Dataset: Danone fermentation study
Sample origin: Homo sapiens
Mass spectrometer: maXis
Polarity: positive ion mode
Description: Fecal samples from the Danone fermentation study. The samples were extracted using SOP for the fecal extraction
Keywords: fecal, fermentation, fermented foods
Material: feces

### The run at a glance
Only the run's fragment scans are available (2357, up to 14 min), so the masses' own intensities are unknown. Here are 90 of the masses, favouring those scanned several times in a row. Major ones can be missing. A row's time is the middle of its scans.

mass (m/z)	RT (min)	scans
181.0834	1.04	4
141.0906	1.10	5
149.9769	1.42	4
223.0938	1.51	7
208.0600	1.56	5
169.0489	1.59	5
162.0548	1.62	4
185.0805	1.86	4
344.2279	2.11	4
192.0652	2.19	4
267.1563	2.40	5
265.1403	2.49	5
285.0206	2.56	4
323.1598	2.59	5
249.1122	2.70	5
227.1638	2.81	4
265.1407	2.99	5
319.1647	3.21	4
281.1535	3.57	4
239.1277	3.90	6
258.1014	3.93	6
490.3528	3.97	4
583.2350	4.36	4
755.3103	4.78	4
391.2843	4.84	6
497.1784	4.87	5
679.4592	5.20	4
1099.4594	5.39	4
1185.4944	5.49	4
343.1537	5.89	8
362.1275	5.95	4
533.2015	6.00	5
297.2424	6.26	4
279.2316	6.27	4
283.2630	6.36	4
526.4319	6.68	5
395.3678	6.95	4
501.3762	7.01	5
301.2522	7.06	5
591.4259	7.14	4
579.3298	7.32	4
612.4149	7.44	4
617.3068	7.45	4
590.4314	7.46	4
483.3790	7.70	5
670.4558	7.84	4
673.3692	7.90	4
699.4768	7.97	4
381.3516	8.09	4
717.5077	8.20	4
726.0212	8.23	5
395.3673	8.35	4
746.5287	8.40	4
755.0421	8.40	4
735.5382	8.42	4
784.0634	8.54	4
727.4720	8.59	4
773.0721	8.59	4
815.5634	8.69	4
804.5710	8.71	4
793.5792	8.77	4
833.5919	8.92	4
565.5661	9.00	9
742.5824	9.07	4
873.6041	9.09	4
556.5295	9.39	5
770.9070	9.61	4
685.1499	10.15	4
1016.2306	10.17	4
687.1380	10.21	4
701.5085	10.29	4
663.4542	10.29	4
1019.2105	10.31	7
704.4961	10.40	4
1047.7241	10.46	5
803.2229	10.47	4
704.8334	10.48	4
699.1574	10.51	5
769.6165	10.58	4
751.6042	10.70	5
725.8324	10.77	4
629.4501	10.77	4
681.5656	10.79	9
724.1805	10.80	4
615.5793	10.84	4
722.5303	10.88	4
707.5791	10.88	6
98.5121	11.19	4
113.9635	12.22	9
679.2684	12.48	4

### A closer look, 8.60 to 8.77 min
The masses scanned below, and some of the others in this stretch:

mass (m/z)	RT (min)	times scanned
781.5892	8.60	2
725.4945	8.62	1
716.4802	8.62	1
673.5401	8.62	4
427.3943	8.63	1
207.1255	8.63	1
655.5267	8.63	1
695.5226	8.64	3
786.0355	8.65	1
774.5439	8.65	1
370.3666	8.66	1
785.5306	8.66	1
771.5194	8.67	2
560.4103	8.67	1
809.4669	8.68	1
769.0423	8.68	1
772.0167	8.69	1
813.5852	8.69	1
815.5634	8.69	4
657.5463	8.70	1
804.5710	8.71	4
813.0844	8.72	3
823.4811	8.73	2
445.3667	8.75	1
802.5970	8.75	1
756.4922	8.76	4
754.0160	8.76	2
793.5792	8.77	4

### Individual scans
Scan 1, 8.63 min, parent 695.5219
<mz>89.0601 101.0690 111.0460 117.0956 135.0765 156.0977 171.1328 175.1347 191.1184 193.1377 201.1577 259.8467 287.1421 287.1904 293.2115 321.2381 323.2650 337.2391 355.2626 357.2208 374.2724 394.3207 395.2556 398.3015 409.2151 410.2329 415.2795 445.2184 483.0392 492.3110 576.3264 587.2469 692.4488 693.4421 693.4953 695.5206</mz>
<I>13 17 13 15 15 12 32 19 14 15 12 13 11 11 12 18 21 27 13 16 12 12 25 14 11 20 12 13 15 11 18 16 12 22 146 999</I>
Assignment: Composition C42H72NaO6+; not identified further. Another ion of the same compound would help confirm this.

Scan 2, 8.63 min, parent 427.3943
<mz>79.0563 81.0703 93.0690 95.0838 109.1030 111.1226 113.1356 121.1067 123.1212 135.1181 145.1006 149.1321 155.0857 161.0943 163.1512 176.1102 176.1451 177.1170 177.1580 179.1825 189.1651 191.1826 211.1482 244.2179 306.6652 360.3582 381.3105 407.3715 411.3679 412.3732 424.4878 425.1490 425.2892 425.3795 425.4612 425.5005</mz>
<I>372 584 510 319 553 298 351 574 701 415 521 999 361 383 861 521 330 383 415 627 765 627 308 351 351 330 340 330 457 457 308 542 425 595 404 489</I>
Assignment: Ion formula probably C30H51O+. Much of the strong signal is not assigned to this ion.

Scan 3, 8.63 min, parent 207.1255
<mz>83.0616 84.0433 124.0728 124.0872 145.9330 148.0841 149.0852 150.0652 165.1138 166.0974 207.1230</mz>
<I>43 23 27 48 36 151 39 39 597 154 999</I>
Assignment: Ion C10H15N4O+, likely [M+H]+ of C10H14N4O; structure open.
Peak assignments: 124.0872 = C6H10N3+ (C4H5NO lost) | 150.0652 = C7H8N3O+ (C3H7N lost) | 165.1138 = C8H13N4+ (C2H2O lost) | 166.0974 = C8H12N3O+ (C2H3N lost) | 207.1230 = precursor

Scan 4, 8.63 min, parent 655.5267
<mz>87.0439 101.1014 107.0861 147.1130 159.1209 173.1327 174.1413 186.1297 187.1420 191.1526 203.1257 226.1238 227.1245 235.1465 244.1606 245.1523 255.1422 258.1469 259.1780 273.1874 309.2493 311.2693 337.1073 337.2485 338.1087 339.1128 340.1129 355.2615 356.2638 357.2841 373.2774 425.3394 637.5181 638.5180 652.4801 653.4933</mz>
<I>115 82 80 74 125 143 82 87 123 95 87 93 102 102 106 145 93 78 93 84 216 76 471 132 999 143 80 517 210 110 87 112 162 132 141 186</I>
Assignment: Ion formula probably C42H71O5+.

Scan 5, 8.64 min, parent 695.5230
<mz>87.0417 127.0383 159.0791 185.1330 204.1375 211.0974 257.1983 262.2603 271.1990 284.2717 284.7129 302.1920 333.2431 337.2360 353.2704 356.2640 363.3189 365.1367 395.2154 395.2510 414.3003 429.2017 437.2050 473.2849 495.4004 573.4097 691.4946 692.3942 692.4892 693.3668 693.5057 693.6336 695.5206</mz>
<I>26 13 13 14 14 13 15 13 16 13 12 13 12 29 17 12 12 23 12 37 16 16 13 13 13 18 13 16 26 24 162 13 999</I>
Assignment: Ion formula probably C42H72NaO6+. Another ion of the same compound would help confirm this.

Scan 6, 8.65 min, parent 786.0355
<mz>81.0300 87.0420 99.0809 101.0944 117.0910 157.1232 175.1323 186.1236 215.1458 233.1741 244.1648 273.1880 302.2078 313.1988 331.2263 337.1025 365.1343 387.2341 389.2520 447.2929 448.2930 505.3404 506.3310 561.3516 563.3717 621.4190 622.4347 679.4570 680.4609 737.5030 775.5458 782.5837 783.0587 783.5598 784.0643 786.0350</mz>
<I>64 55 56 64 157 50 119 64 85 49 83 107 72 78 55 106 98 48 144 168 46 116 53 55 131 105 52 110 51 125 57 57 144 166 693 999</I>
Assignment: Fragments with one fitting formula: 117.0910 C6H13O2+, 99.0809 C6H11O+.

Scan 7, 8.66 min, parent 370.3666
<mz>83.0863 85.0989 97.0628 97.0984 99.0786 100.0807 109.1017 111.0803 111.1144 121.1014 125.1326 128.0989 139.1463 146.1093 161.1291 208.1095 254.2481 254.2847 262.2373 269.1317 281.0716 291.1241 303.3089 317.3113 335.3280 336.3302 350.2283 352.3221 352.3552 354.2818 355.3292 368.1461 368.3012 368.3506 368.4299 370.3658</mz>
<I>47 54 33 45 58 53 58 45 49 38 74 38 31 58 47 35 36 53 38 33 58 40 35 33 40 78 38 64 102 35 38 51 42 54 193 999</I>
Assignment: Composition C23H48NO2+; not identified further. This scan alone may not settle the call.

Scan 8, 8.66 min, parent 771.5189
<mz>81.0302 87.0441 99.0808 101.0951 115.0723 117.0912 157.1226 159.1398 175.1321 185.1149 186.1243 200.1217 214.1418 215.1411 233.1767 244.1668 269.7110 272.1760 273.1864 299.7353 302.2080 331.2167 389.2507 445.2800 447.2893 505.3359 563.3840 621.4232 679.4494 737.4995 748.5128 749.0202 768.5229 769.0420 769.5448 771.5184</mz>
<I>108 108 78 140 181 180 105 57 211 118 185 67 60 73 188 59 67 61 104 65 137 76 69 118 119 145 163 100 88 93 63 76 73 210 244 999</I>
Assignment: Fragments with one fitting formula: 157.1226 C9H17O2+, 117.0912 C6H13O2+, 99.0808 C6H11O+, 87.0441 C4H7O2+.

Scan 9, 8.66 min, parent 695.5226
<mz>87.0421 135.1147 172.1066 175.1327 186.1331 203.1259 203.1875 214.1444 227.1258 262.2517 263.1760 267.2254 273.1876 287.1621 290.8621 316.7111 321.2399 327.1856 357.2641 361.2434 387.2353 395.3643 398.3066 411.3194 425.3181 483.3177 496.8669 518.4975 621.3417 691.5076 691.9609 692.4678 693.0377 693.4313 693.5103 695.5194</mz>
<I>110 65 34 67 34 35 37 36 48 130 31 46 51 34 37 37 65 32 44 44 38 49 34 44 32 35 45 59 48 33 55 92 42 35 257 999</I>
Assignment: Ion formula probably C42H72NaO6+. Another ion of the same compound would help confirm this.

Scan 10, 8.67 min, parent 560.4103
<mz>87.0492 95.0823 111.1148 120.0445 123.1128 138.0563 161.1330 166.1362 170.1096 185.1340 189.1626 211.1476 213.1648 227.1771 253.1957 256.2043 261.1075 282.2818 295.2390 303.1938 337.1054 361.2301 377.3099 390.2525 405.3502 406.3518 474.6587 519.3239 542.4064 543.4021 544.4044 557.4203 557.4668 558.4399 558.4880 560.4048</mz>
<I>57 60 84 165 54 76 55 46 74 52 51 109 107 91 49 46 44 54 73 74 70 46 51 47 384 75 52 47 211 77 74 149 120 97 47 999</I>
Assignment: Ion formula probably C37H54NO3+. This scan alone may not settle the call.

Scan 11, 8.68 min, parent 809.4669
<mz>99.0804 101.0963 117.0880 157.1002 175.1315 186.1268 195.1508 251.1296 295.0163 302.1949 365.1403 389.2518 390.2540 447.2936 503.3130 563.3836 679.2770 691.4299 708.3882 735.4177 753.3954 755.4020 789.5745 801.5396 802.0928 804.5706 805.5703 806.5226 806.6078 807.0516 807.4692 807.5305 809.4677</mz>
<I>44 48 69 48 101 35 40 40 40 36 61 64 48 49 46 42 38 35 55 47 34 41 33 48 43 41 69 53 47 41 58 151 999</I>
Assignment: Ion formula probably C43H69O14+. This scan alone may not settle the call.

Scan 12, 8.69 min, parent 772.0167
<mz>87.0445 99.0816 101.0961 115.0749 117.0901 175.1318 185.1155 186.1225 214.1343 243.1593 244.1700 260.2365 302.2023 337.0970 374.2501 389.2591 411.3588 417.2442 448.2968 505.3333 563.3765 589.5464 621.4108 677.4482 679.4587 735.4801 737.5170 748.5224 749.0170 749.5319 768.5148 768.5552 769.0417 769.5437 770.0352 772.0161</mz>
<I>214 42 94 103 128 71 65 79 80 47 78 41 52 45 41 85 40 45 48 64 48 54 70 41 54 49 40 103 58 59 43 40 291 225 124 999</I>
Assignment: Fragments with one fitting formula: 101.0961 C6H13O+, 87.0445 C4H7O2+.

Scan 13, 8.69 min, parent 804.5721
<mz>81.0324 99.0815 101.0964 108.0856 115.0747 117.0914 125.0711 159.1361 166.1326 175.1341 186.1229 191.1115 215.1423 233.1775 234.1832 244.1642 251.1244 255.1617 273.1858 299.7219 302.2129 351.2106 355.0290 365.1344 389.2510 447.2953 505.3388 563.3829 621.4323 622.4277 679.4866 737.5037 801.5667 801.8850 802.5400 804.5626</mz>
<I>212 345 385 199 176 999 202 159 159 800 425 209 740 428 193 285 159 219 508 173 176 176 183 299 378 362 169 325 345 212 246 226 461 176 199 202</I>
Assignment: Fragments with one fitting formula: 166.1326 C9H16N3+, 125.0711 C6H9N2O+, 117.0914 C6H13O2+, 101.0964 C6H13O+.

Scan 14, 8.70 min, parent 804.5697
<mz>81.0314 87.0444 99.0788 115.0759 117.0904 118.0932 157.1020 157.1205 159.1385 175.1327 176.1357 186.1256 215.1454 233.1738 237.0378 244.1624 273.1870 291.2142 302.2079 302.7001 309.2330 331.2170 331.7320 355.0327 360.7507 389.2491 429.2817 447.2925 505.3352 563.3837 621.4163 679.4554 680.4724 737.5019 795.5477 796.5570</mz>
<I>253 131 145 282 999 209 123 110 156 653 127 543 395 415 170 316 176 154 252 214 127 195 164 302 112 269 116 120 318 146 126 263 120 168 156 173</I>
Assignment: Fragments with one fitting formula: 115.0759 C6H11O2+, 87.0444 C4H7O2+.

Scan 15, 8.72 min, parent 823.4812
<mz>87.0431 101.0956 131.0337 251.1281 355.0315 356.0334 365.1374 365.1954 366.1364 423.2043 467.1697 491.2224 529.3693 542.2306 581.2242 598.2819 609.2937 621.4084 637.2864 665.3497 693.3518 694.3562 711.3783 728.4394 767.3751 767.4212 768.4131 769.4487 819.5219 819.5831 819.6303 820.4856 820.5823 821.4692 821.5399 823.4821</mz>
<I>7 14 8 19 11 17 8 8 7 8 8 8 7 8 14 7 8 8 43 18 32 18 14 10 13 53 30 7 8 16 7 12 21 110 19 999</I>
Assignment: Composition C42H72NaO14+; not identified further. This scan alone may not settle the call.

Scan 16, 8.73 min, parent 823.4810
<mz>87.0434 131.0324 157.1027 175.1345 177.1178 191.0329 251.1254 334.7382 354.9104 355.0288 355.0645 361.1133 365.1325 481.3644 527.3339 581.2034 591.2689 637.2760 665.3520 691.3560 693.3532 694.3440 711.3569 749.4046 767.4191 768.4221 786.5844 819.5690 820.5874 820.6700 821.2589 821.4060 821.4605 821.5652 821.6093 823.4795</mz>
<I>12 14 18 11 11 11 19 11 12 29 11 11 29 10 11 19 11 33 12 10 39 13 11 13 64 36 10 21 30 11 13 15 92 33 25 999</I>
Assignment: Ion formula probably C42H72NaO14+.

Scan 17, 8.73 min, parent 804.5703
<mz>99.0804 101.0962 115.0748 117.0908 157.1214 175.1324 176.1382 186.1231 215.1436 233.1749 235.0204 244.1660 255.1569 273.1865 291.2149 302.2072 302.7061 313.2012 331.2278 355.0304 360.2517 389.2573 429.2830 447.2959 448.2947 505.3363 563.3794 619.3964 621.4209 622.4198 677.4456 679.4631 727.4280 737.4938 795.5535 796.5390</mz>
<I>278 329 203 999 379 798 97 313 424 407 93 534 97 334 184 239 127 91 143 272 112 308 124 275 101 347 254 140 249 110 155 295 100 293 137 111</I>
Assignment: Fragments with one fitting formula: 117.0908 C6H13O2+, 101.0962 C6H13O+, 99.0804 C6H11O+.

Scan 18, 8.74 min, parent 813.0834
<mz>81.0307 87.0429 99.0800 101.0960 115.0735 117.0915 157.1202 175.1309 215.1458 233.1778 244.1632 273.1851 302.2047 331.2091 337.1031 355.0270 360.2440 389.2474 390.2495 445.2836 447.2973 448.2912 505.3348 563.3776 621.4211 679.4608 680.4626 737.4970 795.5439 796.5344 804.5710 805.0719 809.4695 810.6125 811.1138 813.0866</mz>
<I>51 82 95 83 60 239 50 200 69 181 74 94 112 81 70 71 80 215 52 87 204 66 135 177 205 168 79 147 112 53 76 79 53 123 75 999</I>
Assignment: Fragments with one fitting formula: 117.0915 C6H13O2+, 101.0960 C6H13O+, 87.0429 C4H7O2+.

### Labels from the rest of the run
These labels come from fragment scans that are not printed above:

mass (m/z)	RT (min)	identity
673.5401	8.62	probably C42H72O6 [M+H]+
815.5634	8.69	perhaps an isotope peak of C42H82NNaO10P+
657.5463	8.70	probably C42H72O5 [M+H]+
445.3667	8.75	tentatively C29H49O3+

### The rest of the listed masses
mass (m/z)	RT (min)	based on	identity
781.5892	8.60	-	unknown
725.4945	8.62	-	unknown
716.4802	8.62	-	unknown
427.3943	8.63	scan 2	tentatively C30H51O+ (the spectrum may be mixed)
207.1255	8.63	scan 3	probably C10H14N4O [M+H]+
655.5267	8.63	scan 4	tentatively C42H71O5+
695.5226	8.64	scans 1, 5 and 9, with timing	probably [M+Na]+ of the molecule that gives 673.5401 (C42H72O6)
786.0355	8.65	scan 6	unknown
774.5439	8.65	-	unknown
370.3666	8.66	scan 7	probably C23H48NO2+
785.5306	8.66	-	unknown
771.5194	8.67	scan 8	unknown
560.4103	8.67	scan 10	tentatively C37H54NO3+
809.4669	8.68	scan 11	tentatively C43H69O14+
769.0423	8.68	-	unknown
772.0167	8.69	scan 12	unknown
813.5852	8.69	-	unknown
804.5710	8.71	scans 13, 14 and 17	unknown
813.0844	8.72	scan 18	unknown
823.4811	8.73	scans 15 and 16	probably C42H72NaO14+
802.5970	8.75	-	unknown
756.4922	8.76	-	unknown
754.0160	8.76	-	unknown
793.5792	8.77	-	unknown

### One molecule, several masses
- At 8.62 min, 2 masses probably come from one molecule, C42H72O6: 673.5401 [M+H]+ and 695.5226 [M+Na]+.